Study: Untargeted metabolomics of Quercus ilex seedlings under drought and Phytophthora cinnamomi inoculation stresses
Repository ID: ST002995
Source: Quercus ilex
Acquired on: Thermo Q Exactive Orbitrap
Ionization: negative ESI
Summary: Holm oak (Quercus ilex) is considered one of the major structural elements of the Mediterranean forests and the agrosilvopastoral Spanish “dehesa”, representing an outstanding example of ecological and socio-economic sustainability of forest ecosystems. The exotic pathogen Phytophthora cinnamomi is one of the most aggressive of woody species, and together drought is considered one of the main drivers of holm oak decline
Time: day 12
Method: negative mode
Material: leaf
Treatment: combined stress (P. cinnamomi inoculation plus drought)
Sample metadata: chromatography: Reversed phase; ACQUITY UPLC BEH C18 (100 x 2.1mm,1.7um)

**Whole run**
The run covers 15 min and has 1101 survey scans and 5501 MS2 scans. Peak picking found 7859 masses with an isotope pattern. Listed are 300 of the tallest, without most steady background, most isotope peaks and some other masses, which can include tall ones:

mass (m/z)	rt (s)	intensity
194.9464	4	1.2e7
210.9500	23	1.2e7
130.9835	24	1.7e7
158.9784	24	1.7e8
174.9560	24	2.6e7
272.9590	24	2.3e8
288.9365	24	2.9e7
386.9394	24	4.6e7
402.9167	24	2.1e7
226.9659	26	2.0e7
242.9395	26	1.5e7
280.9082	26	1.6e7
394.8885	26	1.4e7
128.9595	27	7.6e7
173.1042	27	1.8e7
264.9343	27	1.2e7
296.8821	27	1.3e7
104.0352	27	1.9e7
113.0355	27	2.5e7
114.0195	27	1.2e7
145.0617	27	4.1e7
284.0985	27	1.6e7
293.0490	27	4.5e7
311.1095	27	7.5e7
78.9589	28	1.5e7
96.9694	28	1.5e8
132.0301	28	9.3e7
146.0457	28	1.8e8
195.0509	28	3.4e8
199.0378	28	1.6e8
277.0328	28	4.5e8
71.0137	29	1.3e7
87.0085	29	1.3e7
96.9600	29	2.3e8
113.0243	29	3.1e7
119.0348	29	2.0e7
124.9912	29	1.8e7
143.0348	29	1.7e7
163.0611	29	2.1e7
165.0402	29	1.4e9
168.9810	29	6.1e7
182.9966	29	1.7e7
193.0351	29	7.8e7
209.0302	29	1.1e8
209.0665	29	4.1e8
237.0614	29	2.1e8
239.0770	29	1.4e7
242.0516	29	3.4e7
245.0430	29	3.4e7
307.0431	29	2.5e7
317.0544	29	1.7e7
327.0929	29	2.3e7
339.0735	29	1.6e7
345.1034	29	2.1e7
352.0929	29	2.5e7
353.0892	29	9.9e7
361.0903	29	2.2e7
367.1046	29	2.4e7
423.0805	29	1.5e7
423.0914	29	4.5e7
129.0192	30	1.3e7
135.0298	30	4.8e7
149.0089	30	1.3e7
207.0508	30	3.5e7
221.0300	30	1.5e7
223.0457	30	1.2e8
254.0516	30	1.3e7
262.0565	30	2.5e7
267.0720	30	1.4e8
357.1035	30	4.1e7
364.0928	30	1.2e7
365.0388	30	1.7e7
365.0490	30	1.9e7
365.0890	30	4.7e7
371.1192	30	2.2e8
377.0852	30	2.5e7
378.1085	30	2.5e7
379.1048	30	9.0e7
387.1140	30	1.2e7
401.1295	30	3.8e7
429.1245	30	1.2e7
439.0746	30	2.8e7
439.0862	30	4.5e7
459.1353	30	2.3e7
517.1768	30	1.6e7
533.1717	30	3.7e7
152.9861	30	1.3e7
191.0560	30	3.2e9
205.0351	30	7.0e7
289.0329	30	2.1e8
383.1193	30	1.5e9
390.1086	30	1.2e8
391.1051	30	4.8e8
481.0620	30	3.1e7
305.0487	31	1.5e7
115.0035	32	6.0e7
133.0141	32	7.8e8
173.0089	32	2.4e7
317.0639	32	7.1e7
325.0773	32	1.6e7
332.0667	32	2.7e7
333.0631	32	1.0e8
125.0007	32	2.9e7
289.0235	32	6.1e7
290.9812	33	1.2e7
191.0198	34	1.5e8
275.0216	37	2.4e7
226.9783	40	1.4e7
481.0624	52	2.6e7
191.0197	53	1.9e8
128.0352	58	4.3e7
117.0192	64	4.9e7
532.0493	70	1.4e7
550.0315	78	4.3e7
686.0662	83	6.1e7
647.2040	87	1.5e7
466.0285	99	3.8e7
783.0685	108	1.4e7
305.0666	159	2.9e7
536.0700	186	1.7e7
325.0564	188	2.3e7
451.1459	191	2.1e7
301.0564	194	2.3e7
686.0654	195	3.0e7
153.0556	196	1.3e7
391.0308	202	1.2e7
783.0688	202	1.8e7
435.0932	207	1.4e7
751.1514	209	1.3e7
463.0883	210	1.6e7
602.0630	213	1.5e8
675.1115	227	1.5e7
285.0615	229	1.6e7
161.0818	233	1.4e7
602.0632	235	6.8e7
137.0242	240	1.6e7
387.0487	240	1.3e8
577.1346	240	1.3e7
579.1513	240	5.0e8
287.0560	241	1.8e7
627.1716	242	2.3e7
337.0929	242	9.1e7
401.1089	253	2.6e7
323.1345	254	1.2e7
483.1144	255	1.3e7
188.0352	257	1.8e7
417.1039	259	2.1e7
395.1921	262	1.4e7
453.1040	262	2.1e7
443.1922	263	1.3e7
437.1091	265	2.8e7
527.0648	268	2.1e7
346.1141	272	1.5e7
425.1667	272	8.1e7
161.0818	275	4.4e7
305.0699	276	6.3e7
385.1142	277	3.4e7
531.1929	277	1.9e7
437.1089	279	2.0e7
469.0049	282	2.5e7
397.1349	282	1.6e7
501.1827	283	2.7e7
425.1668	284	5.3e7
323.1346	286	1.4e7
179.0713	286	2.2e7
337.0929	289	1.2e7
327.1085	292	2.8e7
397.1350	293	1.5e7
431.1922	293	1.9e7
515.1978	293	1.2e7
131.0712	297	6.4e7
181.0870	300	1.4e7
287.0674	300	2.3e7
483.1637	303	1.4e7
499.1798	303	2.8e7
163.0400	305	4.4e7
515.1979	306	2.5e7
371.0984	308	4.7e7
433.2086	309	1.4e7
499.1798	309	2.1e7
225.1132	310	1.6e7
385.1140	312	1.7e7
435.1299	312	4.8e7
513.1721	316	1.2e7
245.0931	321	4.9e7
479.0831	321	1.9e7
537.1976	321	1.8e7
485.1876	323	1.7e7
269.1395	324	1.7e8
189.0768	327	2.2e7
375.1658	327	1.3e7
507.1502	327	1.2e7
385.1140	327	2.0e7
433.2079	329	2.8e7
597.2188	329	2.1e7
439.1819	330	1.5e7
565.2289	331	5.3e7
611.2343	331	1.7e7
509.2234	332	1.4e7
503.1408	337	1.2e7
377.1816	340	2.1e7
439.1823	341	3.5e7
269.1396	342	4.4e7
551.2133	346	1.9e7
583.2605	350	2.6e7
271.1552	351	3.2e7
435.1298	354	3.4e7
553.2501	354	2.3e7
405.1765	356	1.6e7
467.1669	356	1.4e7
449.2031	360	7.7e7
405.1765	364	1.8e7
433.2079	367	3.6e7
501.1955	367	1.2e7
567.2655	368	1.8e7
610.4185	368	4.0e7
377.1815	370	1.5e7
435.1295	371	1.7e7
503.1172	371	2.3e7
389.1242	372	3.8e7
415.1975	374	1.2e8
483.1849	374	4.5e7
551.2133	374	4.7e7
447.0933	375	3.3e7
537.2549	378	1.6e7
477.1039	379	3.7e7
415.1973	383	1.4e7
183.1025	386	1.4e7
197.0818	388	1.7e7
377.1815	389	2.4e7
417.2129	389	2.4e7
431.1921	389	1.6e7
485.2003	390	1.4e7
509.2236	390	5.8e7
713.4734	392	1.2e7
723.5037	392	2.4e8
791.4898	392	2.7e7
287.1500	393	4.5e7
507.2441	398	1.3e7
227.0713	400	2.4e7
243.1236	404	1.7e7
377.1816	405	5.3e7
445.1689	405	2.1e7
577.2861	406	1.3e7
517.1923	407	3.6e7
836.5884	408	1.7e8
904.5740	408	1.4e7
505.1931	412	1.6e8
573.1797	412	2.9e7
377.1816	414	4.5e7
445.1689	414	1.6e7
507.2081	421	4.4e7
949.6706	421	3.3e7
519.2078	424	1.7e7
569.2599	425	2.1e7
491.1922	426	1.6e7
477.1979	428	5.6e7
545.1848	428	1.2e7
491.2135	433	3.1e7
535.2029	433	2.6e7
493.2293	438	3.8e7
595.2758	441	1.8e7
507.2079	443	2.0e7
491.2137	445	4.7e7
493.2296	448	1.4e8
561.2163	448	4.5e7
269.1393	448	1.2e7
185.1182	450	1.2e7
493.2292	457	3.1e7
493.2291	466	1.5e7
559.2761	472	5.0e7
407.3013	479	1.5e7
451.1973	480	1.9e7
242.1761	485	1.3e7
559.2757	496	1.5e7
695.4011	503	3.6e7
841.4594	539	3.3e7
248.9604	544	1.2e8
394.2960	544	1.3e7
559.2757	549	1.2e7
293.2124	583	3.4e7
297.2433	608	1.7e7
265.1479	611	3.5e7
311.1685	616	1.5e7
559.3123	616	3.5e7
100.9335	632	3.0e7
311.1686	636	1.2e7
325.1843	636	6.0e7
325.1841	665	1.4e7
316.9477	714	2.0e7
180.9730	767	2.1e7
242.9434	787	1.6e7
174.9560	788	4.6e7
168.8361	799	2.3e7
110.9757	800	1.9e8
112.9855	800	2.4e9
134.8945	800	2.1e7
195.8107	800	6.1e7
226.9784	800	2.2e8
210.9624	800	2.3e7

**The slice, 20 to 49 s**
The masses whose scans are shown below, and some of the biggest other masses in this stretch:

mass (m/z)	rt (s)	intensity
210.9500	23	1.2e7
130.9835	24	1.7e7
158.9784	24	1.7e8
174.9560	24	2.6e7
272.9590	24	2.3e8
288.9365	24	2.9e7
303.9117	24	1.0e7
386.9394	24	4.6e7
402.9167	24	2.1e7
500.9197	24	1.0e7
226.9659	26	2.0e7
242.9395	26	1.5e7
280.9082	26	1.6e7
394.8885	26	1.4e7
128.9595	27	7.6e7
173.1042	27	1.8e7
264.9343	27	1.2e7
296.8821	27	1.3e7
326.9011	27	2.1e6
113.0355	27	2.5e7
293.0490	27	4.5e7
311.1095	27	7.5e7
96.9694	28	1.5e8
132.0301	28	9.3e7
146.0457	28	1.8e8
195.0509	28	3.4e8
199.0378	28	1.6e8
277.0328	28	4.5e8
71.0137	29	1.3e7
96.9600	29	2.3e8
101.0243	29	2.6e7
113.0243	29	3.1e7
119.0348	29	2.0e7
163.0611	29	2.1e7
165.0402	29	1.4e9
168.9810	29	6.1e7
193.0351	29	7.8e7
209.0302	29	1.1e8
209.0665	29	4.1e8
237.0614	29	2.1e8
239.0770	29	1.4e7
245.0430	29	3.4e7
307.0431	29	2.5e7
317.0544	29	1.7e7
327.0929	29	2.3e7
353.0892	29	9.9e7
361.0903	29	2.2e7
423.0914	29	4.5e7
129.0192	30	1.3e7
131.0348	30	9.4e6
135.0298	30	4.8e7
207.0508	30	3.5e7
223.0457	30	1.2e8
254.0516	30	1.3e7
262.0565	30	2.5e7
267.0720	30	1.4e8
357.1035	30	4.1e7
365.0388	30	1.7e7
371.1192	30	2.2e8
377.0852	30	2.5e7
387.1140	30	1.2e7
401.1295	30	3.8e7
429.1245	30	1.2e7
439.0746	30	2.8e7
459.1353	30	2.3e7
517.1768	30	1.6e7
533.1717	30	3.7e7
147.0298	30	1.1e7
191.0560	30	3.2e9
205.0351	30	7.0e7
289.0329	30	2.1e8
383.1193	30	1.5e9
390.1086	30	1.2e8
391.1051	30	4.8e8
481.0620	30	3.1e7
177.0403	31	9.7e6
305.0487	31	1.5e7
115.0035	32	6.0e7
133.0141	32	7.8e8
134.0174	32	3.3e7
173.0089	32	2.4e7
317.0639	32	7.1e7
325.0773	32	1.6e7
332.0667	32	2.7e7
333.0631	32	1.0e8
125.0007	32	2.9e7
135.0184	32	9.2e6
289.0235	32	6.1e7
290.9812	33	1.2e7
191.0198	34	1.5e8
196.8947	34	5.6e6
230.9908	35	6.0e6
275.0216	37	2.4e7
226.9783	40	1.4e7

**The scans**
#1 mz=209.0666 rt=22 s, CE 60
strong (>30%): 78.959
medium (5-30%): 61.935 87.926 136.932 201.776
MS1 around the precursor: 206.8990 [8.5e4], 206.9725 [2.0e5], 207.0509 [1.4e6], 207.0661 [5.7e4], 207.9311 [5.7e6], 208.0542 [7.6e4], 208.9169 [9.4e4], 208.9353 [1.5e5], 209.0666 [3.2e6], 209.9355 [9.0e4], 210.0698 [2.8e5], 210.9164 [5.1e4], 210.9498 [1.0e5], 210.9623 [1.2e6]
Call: Likely inorganic or metal-containing ion. (p = 0.80)

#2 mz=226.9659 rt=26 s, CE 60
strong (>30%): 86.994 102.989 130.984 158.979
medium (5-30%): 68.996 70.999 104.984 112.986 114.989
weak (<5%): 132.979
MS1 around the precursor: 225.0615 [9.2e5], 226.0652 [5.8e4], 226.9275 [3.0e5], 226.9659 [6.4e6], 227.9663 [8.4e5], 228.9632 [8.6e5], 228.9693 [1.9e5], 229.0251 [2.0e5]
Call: Likely inorganic or metal-containing ion. This scan alone may not settle the call. (p = 0.78)

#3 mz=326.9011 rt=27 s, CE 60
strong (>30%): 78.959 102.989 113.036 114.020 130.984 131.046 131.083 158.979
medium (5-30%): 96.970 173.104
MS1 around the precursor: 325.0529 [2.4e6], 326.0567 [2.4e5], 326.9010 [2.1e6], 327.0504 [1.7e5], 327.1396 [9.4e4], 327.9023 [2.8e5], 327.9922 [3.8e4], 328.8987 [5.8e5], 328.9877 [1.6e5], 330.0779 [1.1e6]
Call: By mass alone: 114.020 C4H4NO3-, 113.036 C4H5N2O2-.

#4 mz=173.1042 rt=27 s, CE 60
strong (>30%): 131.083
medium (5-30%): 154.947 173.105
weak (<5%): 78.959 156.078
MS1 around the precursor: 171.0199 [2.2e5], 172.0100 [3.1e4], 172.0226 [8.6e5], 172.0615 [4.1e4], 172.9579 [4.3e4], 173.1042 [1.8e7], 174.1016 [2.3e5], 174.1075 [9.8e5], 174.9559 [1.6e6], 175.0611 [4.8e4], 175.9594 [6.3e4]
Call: Composition C6H13N4O2-; not identified further. (p = 1.00). Class: Carboxylic acids and derivatives.
Peak formulas, by exact mass: 131.083 C5H11N2O2-; 173.105 C6H13N4O2- (precursor)

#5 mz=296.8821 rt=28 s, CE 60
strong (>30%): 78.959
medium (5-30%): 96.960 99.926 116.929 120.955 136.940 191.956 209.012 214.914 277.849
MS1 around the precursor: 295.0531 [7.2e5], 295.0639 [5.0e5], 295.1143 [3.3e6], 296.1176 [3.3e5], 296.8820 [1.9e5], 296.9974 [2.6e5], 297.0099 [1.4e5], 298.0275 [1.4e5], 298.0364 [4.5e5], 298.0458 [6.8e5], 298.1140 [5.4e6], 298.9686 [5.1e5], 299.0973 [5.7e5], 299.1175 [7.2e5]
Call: Likely inorganic or metal-containing ion. (p = 0.65) The spectrum may be mixed.

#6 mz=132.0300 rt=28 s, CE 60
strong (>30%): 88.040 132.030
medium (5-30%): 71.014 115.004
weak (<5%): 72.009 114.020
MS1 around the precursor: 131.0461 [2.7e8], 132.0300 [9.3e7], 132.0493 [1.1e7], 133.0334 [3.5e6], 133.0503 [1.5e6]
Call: C4H7NO4, seen as [M-H]-; assigned to Aspartic acid, NC(CC(=O)O)C(=O)O. (p = 0.97). Class: Carboxylic acids and derivatives.
Ranked candidates for C4H7NO4 [M-H]-: Aspartic acid, NC(CC(=O)O)C(=O)O 0.97; other 0.03
Peak formulas, by exact mass: 71.014 C3H3O2-; 88.040 C3H6NO2-; 114.020 C4H4NO3-; 115.004 C4H3O4-; 132.030 C4H6NO4- (precursor)

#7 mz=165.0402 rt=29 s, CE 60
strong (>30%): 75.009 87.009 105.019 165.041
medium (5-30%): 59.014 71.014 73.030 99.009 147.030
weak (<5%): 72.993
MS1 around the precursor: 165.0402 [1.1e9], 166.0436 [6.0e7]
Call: Composition C5H9O6-; not identified further. (p = 1.00). Class: Organooxygen compounds.
Peak formulas, by exact mass: 59.014 C2H3O2-; 71.014 C3H3O2-; 72.993 C2HO3-; 73.030 C3H5O2-; 75.009 C2H3O3-; 87.009 C3H3O3-; 99.009 C4H3O3-; 105.019 C3H5O4-; 147.030 C5H7O5-; 165.041 C5H9O6- (precursor)

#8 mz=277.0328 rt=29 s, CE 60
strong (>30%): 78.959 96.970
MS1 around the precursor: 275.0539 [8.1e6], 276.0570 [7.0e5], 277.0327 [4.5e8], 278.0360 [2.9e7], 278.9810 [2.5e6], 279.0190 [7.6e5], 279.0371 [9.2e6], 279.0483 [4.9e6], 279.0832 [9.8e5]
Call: Composition C6H14O10P-; not identified further. (p = 1.00). Class: Organic phosphoric acids and derivatives.
Peak formulas, by exact mass: 78.959 O3P-; 96.970 H2O4P-

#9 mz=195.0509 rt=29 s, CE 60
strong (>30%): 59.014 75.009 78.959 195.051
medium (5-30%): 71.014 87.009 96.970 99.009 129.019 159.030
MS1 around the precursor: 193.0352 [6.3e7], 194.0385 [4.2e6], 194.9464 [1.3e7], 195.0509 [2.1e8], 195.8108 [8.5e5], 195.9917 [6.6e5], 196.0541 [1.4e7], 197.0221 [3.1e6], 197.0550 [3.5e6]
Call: Likely Gluconic acid, O=C(O)C(O)C(O)C(O)C(O)CO or a close isomer (C6H12O7, [M-H]-). (p = 0.88). Class: Organooxygen compounds.
Peak formulas, by exact mass: 59.014 C2H3O2-; 71.014 C3H3O2-; 75.009 C2H3O3-; 87.009 C3H3O3-; 99.009 C4H3O3-; 129.019 C5H5O4-; 159.030 C6H7O5-; 195.051 C6H11O7- (precursor)

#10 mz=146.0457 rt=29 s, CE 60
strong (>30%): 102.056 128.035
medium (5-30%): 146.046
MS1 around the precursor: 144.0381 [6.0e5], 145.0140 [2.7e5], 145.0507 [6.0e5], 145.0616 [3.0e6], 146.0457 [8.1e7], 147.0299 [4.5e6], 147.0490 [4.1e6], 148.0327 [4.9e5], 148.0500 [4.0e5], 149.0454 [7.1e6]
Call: Composition C5H8NO4-; not identified further. Another ion of the same compound would help confirm this. (p = 0.97).
Peak formulas, by exact mass: 102.056 C4H8NO2-; 128.035 C5H6NO3-; 146.046 C5H8NO4- (precursor)

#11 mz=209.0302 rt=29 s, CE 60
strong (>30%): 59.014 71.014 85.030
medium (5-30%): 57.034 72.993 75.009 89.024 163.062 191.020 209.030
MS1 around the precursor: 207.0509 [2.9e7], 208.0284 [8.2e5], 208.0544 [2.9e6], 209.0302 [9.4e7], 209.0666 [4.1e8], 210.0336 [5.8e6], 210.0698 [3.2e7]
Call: Neutral formula C6H10O8 ([M-H]-); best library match Mucic acid, SMILES O=C(O)C(O)C(O)C(O)C(O)C(=O)O. Belongs to Organooxygen compounds.
Peak formulas, by exact mass: 57.034 C3H5O-; 59.014 C2H3O2- acetate or sugar cross-ring ion; 71.014 C3H3O2-; 72.993 C2HO3-; 75.009 C2H3O3-; 85.030 C4H5O2-; 89.024 C3H5O3-; 191.020 C6H7O7-; 209.030 C6H9O8- (precursor)

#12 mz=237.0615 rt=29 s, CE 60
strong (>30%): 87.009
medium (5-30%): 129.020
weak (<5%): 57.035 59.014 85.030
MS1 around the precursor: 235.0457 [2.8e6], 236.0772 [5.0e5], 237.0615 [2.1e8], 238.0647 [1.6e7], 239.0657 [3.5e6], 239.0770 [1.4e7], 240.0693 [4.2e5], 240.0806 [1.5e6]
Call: Composition C8H13O8-; not identified further. (p = 1.00).
Peak formulas, by exact mass: 87.009 C3H3O3-; 129.020 C5H5O4-

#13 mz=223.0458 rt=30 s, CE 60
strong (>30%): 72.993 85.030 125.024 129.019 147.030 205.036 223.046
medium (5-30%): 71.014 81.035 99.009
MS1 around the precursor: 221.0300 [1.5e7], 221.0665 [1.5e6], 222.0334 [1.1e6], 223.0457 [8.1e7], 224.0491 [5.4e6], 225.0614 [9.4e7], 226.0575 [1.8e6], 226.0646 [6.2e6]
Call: Level 3: related to the [M-H]- ion of Glucoheptonic acid, O=C(O)C(O)C(O)C(O)C(O)C(O)CO, with -H2 (-2.0157 Da). Likely C7H12O8, observed as [M-H]-. The link is tentative.
Peak formulas, by exact mass: 71.014 C3H3O2-; 72.993 C2HO3-; 85.030 C4H5O2-; 99.009 C4H3O3-; 129.019 C5H5O4-; 205.036 C7H9O7-; 223.046 C7H11O8- (precursor)

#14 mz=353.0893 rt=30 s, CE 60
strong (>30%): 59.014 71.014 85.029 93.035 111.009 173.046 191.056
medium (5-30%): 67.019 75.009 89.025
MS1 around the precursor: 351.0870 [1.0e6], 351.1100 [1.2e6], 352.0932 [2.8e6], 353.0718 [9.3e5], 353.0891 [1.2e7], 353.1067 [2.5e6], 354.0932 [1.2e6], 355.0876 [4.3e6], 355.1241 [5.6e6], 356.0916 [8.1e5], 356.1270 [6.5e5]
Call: By mass alone: 173.046 C7H9O5-, 111.009 C5H3O3-, 93.035 C6H5O-, 89.025 C3H5O3-, 85.029 C4H5O2-, 75.009 C2H3O3-, 71.014 C3H3O2-, 67.019 C4H3O-, 59.014 C2H3O2-. Possible markers: 93.035 (phenolate), 89.025 (lactate).

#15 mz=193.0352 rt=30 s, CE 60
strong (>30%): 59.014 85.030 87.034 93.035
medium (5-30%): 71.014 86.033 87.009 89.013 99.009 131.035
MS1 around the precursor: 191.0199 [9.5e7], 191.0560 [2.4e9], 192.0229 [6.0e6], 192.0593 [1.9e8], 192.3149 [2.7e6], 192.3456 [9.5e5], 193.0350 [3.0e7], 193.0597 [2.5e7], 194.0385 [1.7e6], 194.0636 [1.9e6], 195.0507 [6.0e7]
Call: Composition C6H9O7-; not identified further. (p = 1.00).
Peak formulas, by exact mass: 59.014 C2H3O2-; 71.014 C3H3O2-; 85.030 C4H5O2-; 87.009 C3H3O3-; 99.009 C4H3O3-; 131.035 C5H7O4-

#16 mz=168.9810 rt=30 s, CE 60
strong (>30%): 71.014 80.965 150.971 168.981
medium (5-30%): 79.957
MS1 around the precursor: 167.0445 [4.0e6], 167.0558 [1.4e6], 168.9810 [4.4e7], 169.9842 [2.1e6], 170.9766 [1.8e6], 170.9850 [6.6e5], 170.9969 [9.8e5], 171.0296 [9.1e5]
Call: [M-H]- of C3H6O6S, probably 3-sulfolactic acid, O=C(O)C(O)CS(=O)(=O)O. (p = 0.77).
Ranked candidates for C3H6O6S [M-H]-: 3-sulfolactic acid, O=C(O)C(O)CS(=O)(=O)O 0.77; other 0.23
Peak formulas, by exact mass: 71.014 C3H3O2-; 80.965 HO3S-; 150.971 C3H3O5S-; 168.981 C3H5O6S- (precursor)

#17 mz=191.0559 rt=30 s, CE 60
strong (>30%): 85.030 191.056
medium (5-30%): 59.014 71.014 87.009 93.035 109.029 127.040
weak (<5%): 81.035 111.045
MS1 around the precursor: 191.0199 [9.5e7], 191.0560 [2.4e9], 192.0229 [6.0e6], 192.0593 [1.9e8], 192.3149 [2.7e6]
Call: Elutes with scan 12, and together they fit one molecule, C7H12O6, as [M+HCOO]- there and [M-H]- here. Level 2: Quinic acid | C7H12O6 | [M-H]- | O=C(O)C1(O)CC(O)C(O)C(O)C1. (Organic oxygen compounds / Organooxygen compounds).
Peak formulas, by exact mass: 59.014 C2H3O2- acetate or sugar cross-ring ion; 71.014 C3H3O2-; 81.035 C5H5O-; 85.030 C4H5O2-; 87.009 C3H3O3-; 93.035 C6H5O-; 109.029 C6H5O2-; 111.045 C6H7O2-; 127.040 C6H7O3-; 191.056 C7H11O6- (precursor)

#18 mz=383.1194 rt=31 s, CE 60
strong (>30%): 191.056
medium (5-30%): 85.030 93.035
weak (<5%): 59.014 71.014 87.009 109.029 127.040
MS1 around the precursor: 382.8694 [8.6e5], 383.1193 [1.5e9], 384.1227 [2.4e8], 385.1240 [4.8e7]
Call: Appears at about the same time as scan 17, and together they fit one molecule, C7H12O6, as [M-H]- there and [2M-H]- here. The ion is then C14H23O12-.
Peak formulas, by exact mass: 85.030 C4H5O2-; 87.009 C3H3O3-; 93.035 C6H5O-; 191.056 C7H11O6-

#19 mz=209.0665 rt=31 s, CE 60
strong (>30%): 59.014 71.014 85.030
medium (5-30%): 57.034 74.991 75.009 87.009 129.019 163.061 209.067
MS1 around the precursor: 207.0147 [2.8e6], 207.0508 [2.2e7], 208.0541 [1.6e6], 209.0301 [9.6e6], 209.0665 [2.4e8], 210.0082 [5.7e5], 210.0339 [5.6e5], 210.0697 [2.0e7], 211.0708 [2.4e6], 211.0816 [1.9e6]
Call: Composition C7H13O7-; not identified further. (p = 1.00). Class: Organooxygen compounds.
Peak formulas, by exact mass: 57.034 C3H5O-; 59.014 C2H3O2-; 71.014 C3H3O2-; 75.009 C2H3O3-; 85.030 C4H5O2-; 87.009 C3H3O3-; 129.019 C5H5O4-; 163.061 C6H11O5-; 209.067 C7H13O7- (precursor)

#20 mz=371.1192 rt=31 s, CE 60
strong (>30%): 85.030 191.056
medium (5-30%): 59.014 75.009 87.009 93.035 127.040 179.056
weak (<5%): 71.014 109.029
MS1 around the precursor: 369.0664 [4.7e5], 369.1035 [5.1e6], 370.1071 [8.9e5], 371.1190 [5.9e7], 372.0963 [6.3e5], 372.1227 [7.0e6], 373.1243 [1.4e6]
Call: Likely formula C13H24O12 ([M-H]-, ion C13H23O12-). (p = 0.93). Class: Organooxygen compounds.
Peak formulas, by exact mass: 59.014 C2H3O2-; 75.009 C2H3O3-; 85.030 C4H5O2-; 87.009 C3H3O3-; 93.035 C6H5O-; 127.040 C6H7O3-; 179.056 C6H11O6-; 191.056 C7H11O6-

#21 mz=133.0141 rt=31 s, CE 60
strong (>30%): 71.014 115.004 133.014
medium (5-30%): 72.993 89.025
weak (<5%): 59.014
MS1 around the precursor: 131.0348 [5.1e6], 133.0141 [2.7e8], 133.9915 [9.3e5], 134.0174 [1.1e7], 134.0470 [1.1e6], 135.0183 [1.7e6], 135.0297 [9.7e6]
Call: Composition C4H5O5-; not identified further. (p = 1.00). Class: Hydroxy acids and derivatives.
Peak formulas, by exact mass: 71.014 C3H3O2-; 72.993 C2HO3-; 89.025 C3H5O3-; 115.004 C4H3O4-; 133.014 C4H5O5- (precursor)

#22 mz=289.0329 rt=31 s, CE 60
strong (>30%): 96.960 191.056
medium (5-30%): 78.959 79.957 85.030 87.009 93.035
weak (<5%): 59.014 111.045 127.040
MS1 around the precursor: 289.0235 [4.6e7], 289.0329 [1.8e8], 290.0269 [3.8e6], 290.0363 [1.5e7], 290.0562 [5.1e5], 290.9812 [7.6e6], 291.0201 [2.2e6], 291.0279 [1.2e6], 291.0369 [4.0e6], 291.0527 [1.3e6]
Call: Likely formula C7H15O10P ([M-H]-, ion C7H14O10P-). (p = 0.86).
Ranked candidates for C7H15O10P [M-H]-: O=C(O)C(O)CC(O)C(O)C(O)COP(=O)(O)O (in silico) 0.07; CC(O)(C(=O)O)C(O)C(O)C(O)COP(=O)(O)O (in silico) 0.05; other 0.88
Peak formulas, by exact mass: 59.014 C2H3O2-; 78.959 O3P-; 85.030 C4H5O2-; 87.009 C3H3O3-; 93.035 C6H5O-; 191.056 C7H11O6-

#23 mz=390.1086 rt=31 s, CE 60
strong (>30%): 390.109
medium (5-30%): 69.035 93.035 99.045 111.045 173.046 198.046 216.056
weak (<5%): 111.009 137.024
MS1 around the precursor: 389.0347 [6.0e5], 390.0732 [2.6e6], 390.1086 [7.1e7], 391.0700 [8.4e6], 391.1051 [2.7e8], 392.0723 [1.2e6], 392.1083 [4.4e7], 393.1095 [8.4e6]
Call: By mass alone: 173.046 C7H9O5-, 111.045 C6H7O2-, 111.009 C5H3O3-, 99.045 C5H7O2-, 93.035 C6H5O-, 69.035 C4H5O-. Possible markers: 93.035 (phenolate). Ranked ion formulas (unconfirmed): C12H26NO9P2- 0.44.

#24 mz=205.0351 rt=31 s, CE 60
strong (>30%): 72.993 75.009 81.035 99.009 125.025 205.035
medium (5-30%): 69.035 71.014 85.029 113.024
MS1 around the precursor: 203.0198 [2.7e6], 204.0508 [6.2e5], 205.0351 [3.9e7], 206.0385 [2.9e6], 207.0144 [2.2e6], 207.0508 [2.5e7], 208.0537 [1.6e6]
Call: Elutes with scan 13, and the two masses fit one molecule, C7H12O8, as [M-H]- there and [M-H-H2O]- here. That would make the ion C7H9O7-.
Peak formulas, by exact mass: 69.035 C4H5O-; 71.014 C3H3O2-; 72.993 C2HO3-; 75.009 C2H3O3-; 81.035 C5H5O-; 85.029 C4H5O2-; 99.009 C4H3O3-; 113.024 C5H5O3-; 125.025 C6H5O3-; 205.035 C7H9O7- (precursor)

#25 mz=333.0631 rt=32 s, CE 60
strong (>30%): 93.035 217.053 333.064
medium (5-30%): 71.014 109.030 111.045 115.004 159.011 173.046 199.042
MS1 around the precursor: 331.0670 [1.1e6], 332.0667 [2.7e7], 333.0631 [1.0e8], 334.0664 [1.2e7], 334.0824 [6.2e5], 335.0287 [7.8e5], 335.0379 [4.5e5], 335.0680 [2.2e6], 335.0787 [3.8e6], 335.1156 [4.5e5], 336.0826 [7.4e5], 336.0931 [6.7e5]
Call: By mass alone: 115.004 C4H3O4-, 111.045 C6H7O2-, 109.030 C6H5O2-, 93.035 C6H5O-, 71.014 C3H3O2-. Possible markers: 93.035 (phenolate).

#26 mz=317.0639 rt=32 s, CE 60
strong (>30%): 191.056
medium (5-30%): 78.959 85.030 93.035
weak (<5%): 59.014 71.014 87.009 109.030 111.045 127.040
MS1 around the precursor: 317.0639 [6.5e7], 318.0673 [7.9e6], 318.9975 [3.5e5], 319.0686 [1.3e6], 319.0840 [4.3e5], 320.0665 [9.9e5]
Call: Ranked ion formulas (unconfirmed): C9H18O10P- 0.55. The first would be C9H19O10P as [M-H]-. Under C9H18O10P-: assigned product ions: 191.056 C7H11O6-, 127.040 C6H7O3-, 93.035 C6H5O-, 87.009 C3H3O3-, 85.030 C4H5O2-, 78.959 O3P-, 59.014 C2H3O2-.

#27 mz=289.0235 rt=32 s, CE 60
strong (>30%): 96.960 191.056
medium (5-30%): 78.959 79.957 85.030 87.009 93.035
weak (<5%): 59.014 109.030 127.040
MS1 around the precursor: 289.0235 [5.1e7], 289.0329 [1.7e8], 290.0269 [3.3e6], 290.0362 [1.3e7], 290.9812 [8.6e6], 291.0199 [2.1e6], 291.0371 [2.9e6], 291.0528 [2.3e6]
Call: Ranked ion formulas (unconfirmed): C7H13O10S- 0.70. The first would be C7H14O10S as [M-H]-. Under C7H13O10S-: peaks explained: 191.056 C7H11O6-, 127.040 C6H7O3-, 96.960 HO4S-, 93.035 C6H5O-, 87.009 C3H3O3-, 85.030 C4H5O2-, 59.014 C2H3O2-. The spectrum may be mixed.

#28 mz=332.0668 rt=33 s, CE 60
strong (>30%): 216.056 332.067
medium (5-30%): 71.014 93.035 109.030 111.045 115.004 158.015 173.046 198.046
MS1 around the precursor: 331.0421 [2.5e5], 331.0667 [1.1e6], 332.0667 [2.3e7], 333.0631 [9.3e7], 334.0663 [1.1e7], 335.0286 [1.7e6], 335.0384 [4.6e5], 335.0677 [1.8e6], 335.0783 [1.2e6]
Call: By mass alone: 173.046 C7H9O5-, 115.004 C4H3O4-, 111.045 C6H7O2-, 109.030 C6H5O2-, 93.035 C6H5O-, 71.014 C3H3O2-. Possible markers: 93.035 (phenolate). Ranked ion formulas (unconfirmed): C9H20NO8P2- 0.35.

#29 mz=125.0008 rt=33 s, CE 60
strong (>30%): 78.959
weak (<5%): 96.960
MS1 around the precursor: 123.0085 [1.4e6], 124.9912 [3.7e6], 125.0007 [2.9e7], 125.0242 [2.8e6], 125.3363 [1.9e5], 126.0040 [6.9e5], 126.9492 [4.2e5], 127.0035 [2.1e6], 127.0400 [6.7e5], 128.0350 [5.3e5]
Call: Likely formula C2H7O4P ([M-H]-, ion C2H6O4P-). (p = 0.83).
Ranked candidates for C2H7O4P [M-H]-: Ethyl dihydrogen phosphate, CCOP(=O)(O)O 0.16; O=P(O)(O)CCO 0.11; Dimethyl phosphate, COP(=O)(O)OC 0.07; CC(O)=P(O)(O)O 0.05; other 0.61
Peak formulas, by exact mass: 78.959 O3P-

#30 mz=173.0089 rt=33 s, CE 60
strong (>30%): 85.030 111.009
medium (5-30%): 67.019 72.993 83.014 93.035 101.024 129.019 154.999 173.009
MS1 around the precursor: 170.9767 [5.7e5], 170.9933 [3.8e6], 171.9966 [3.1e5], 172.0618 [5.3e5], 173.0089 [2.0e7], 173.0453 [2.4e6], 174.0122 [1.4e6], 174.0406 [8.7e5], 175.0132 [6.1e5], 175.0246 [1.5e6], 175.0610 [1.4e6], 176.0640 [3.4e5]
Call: Composition C6H5O6-; not identified further. (p = 1.00).
Peak formulas, by exact mass: 67.019 C4H3O-; 72.993 C2HO3-; 83.014 C4H3O2-; 85.030 C4H5O2-; 101.024 C4H5O3-; 111.009 C5H3O3-; 129.019 C5H5O4-; 173.009 C6H5O6- (precursor)

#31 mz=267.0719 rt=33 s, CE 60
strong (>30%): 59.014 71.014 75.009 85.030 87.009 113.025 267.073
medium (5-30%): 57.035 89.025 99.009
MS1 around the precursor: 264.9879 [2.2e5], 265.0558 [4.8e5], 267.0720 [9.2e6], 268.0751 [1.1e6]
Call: Composition C9H15O9-; not identified further. (p = 1.00).
Peak formulas, by exact mass: 57.035 C3H5O-; 59.014 C2H3O2-; 71.014 C3H3O2-; 75.009 C2H3O3-; 85.030 C4H5O2-; 87.009 C3H3O3-; 89.025 C3H5O3-; 99.009 C4H3O3-; 113.025 C5H5O3-; 267.073 C9H15O9- (precursor)

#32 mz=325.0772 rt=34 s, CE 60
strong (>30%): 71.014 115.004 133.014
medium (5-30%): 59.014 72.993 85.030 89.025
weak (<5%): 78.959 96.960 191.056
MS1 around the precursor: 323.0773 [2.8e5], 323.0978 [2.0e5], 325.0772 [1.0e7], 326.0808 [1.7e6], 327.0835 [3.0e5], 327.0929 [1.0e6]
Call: Likely formula C11H18O11 ([M-H]-, ion C11H17O11-). (p = 0.94).
Peak formulas, by exact mass: 59.014 C2H3O2-; 71.014 C3H3O2-; 72.993 C2HO3-; 85.030 C4H5O2-; 89.025 C3H5O3-; 115.004 C4H3O4-; 133.014 C4H5O5-

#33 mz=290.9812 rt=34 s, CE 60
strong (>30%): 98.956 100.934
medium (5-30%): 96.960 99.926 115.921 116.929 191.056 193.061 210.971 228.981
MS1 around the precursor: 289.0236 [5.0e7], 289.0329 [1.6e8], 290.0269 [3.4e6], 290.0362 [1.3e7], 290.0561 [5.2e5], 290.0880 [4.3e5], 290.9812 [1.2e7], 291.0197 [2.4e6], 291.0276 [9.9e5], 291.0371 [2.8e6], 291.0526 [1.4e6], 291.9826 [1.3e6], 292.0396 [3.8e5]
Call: Likely inorganic or metal-containing ion. (p = 0.80)

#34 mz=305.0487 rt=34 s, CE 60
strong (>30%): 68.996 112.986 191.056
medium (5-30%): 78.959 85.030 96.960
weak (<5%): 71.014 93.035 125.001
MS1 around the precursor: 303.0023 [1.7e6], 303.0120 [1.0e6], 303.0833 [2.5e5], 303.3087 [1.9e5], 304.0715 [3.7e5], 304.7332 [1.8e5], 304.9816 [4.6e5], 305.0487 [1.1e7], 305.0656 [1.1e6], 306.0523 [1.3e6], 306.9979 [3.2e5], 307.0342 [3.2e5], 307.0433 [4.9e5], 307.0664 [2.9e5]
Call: Comes out with scan 17, and the two masses fit one molecule, C7H12O6, as [M-H]- there and [M+CF3COO]- here. That would make the ion C9H12F3O8-.
Peak formulas, by exact mass: 68.996 CF3-; 85.030 C4H5O2-; 93.035 C6H5O-; 112.986 C2F3O2-; 191.056 C7H11O6-

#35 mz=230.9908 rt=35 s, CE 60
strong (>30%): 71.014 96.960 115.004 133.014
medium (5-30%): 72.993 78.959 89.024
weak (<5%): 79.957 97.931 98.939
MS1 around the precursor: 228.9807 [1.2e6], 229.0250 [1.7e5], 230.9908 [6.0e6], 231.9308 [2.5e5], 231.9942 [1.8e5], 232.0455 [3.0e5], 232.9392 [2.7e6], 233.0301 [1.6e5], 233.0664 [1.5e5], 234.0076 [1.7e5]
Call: Likely formula C4H9O9P ([M-H]-, ion C4H8O9P-). (p = 0.85).
Peak formulas, by exact mass: 71.014 C3H3O2-; 72.993 C2HO3-; 78.959 O3P-; 89.024 C3H5O3-; 115.004 C4H3O4-; 133.014 C4H5O5-

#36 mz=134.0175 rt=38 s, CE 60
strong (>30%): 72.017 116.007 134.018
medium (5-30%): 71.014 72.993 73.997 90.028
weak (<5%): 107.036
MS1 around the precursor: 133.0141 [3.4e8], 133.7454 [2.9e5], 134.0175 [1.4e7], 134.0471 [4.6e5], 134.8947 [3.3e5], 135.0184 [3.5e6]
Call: Composition C4H5O5-; not identified further. The selected precursor is its M+1 isotope peak.

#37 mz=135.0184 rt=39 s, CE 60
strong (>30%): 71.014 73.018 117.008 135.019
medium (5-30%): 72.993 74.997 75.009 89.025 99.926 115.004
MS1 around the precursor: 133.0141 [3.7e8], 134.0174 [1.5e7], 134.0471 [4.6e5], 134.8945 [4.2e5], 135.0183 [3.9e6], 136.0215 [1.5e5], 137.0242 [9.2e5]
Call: Neutral losses: H2O to 117.008, C2H4O2 to 74.997. By mass alone: 89.025 C3H5O3-, 75.009 C2H3O3-, 72.993 C2HO3-, 71.014 C3H3O2-.

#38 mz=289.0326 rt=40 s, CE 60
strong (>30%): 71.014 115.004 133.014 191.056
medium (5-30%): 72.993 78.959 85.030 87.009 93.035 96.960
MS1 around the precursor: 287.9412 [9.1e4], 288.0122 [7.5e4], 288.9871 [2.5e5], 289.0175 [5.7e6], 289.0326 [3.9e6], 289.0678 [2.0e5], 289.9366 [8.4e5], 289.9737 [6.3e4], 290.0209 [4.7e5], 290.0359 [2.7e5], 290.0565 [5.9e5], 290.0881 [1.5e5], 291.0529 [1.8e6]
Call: Likely formula C7H15O10P ([M-H]-, ion C7H14O10P-). (p = 0.75) The spectrum may be mixed.
Peak formulas, by exact mass: 71.014 C3H3O2-; 72.993 C2HO3-; 78.959 O3P-; 85.030 C4H5O2-; 87.009 C3H3O3-; 93.035 C6H5O-; 115.004 C4H3O4-; 133.014 C4H5O5-; 191.056 C7H11O6-

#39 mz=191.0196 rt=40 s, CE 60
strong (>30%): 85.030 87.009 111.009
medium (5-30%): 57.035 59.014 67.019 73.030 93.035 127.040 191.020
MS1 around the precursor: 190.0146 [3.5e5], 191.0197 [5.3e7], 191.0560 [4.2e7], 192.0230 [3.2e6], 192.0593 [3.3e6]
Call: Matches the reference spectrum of Citric acid. Formula C6H8O7, ion [M-H]-, structure C(O)(CC(=O)O)(CC(=O)O)C(=O)O. Belongs to Carboxylic acids and derivatives.
Peak formulas, by exact mass: 57.035 C3H5O-; 59.014 C2H3O2- acetate or sugar cross-ring ion; 67.019 C4H3O-; 85.030 C4H5O2-; 87.009 C3H3O3-; 111.009 C5H3O3-; 191.020 C6H7O7- (precursor)

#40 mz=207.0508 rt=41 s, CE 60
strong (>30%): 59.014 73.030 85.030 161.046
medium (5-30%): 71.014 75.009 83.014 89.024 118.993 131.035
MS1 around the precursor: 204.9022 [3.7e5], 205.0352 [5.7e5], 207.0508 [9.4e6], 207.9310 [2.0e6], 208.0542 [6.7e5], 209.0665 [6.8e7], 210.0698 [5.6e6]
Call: Composition C7H11O7-; not identified further. (p = 1.00).
Peak formulas, by exact mass: 59.014 C2H3O2-; 71.014 C3H3O2-; 73.030 C3H5O2-; 75.009 C2H3O3-; 83.014 C4H3O2-; 85.030 C4H5O2-; 89.024 C3H5O3-; 131.035 C5H7O4-; 161.046 C6H9O5-

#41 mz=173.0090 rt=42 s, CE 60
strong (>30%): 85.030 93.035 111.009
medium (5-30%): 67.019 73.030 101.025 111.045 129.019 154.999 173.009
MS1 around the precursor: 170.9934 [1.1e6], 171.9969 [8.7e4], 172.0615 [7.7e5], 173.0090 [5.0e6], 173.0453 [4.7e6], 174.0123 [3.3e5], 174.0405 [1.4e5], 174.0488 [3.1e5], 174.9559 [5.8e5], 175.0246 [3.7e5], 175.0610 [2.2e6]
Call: Comes out with scan 39, and together they fit one molecule, C6H8O7, as [M-H]- there and [M-H-H2O]- here. The ion is then C6H5O6-.
Peak formulas, by exact mass: 67.019 C4H3O-; 73.030 C3H5O2-; 85.030 C4H5O2-; 101.025 C4H5O3-; 111.009 C5H3O3-; 129.019 C5H5O4-; 173.009 C6H5O6- (precursor)

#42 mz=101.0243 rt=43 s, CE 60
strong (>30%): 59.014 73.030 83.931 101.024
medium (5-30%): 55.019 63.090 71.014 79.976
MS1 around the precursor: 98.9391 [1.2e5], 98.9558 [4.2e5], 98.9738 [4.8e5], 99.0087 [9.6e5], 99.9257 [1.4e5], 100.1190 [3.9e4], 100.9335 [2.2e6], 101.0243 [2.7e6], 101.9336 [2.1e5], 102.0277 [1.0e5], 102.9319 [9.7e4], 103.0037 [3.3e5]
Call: This mass peaks at the same time as that of scan 7, and the two masses fit one molecule, C4H8O4, as [M+HCOO]- there and [M-H-H2O]- here. So this ion is probably C4H5O3-.
Peak formulas, by exact mass: 55.019 C3H3O-; 59.014 C2H3O2-; 71.014 C3H3O2-; 73.030 C3H5O2-; 101.024 C4H5O3- (precursor)

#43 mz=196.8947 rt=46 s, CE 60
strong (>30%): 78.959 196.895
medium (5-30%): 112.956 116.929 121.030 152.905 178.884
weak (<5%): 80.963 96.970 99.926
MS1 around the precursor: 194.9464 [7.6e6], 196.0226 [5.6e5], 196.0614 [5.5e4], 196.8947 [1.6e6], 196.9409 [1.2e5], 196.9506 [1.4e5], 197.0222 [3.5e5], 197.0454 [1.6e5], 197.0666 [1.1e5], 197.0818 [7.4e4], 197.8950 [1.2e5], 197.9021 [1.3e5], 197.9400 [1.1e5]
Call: Likely inorganic or metal-containing ion. (p = 0.80)

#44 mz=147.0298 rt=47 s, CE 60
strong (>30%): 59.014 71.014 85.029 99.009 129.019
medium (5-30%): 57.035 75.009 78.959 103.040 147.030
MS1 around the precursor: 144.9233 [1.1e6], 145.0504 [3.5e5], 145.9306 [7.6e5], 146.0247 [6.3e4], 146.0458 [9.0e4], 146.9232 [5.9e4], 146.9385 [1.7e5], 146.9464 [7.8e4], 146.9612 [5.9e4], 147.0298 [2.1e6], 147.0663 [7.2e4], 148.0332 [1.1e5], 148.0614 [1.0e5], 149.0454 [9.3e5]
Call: This mass peaks at the same time as that of scan 13, whose fragments include this mass, so it may be a piece formed before the scan. Going by this scan only: Composition C5H7O5-; not identified further. (p = 1.00).
Peak formulas, by exact mass: 57.035 C3H5O-; 59.014 C2H3O2-; 71.014 C3H3O2-; 75.009 C2H3O3-; 85.029 C4H5O2-; 99.009 C4H3O3-; 103.040 C4H7O3-; 129.019 C5H5O4-; 147.030 C5H7O5- (precursor)

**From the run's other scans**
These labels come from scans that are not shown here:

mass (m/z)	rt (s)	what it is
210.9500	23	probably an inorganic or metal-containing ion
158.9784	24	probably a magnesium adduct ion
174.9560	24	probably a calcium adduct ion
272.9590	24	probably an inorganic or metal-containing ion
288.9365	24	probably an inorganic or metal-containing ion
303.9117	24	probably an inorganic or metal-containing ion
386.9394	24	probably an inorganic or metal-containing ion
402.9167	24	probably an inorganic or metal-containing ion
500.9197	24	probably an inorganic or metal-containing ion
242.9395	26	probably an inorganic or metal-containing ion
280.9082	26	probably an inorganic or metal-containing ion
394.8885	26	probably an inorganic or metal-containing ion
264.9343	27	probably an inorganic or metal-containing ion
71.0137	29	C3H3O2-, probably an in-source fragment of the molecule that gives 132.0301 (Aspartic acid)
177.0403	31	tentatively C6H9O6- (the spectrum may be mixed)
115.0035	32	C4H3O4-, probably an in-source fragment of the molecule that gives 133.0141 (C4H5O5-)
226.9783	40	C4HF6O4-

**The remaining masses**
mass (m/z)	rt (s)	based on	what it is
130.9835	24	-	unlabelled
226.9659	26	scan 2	probably an inorganic or metal-containing ion
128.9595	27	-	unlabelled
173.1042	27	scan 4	C6H13N4O2-
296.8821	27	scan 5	probably an inorganic or metal-containing ion
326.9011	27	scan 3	unlabelled
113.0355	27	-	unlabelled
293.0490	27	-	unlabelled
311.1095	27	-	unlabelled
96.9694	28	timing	probably an in-source fragment of the molecule that gives 277.0328 (C6H14O10P-)
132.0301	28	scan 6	Aspartic acid, C4H7NO4 [M-H]-
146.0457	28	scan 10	probably C5H8NO4-
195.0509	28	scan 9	likely Gluconic acid or an isomer, C6H12O7 [M-H]-
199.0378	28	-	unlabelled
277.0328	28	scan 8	C6H14O10P-
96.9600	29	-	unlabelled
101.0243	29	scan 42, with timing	probably [M-H-H2O]- of the molecule that gives 165.0402 (C4H8O4)
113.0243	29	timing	probably an in-source fragment of the molecule that gives 267.0720 (C9H15O9-)
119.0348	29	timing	probably [M-H]- of the molecule that gives 165.0402 (C4H8O4)
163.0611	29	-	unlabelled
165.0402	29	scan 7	C5H9O6-, which with 119.0348, 101.0243 and 239.0770 fits [M+HCOO]- of C4H8O4
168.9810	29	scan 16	likely 3-sulfolactic acid, C3H6O6S [M-H]-
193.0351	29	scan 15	C6H9O7-
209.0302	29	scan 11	putatively Mucic acid, C6H10O8 [M-H]-
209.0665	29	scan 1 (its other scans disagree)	probably an inorganic or metal-containing ion
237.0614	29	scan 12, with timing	probably [M+HCOO]- of the molecule that gives 191.0560 (putatively Quinic acid)
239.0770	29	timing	probably [2M-H]- of the molecule that gives 165.0402 (C4H8O4)
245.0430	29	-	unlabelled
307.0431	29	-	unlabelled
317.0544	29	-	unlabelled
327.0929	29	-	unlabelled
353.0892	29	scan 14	unlabelled
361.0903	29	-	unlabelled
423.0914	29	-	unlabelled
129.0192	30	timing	probably an in-source fragment of the molecule that gives 195.0509 (likely Gluconic acid or an isomer)
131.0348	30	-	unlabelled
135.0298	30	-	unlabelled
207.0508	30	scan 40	C7H11O7-
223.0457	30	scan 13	probably C7H12O8 [M-H]-
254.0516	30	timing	probably [M+NO3]- of the molecule that gives 191.0560 (putatively Quinic acid)
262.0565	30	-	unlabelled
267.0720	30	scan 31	C9H15O9-
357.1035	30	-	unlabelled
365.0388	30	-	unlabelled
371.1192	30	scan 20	probably C13H24O12 [M-H]-
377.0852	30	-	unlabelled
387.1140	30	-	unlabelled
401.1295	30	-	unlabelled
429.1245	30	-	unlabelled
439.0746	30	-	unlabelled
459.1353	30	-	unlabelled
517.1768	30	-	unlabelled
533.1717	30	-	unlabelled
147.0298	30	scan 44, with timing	C5H7O5-, probably an in-source fragment of the molecule that gives 223.0457 (C7H12O8)
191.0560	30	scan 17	putatively Quinic acid, C7H12O6 [M-H]-
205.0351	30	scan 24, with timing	probably [M-H-H2O]- of the molecule that gives 223.0457 (C7H12O8)
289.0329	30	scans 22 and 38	probably C7H15O10P [M-H]-
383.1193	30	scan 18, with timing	probably [2M-H]- of the molecule that gives 191.0560 (putatively Quinic acid)
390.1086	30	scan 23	unlabelled
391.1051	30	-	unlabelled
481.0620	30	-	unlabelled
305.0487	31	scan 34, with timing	probably [M+CF3COO]- of the molecule that gives 191.0560 (putatively Quinic acid)
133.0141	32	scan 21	C4H5O5-
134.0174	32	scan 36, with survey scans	probably an isotope peak of 133.0141
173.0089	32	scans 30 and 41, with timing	probably [M-H-H2O]- of the molecule that gives 191.0198 (putatively Citric acid)
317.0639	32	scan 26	unlabelled
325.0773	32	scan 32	probably C11H18O11 [M-H]-
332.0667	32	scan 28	unlabelled
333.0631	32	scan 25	unlabelled
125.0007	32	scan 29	probably C2H7O4P [M-H]-
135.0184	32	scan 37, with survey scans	probably an isotope peak of 133.0141
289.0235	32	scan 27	unlabelled
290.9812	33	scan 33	probably an inorganic or metal-containing ion
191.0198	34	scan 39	putatively Citric acid, C6H8O7 [M-H]-
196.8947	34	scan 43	probably an inorganic or metal-containing ion
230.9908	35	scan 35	probably C4H9O9P [M-H]-
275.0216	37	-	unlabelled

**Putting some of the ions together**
- At 28 s, 2 masses probably come from one molecule, likely Gluconic acid or an isomer (C6H12O7): 195.0509 [M-H]- and 129.0192 fragment.
- At 28 s, 2 masses probably come from one molecule, Aspartic acid (C4H7NO4): 132.0301 [M-H]- and 71.0137 fragment.
- At 29 s, 4 masses probably come from one molecule, C4H8O4: 165.0402 [M+HCOO]-, 119.0348 [M-H]-, 101.0243 [M-H-H2O]- and 239.0770 [2M-H]-.
- At 30 s, 3 masses probably come from one molecule, C7H12O8: 223.0457 [M-H]-, 205.0351 [M-H-H2O]- and 147.0298 fragment.
- At 30 s, 5 masses probably come from one molecule, putatively Quinic acid (C7H12O6): 191.0560 [M-H]-, 237.0614 [M+HCOO]-, 254.0516 [M+NO3]-, 305.0487 [M+CF3COO]- and 383.1193 [2M-H]-.
- At 34 s, 2 masses probably come from one molecule, putatively Citric acid (C6H8O7): 191.0198 [M-H]- and 173.0089 [M-H-H2O]-.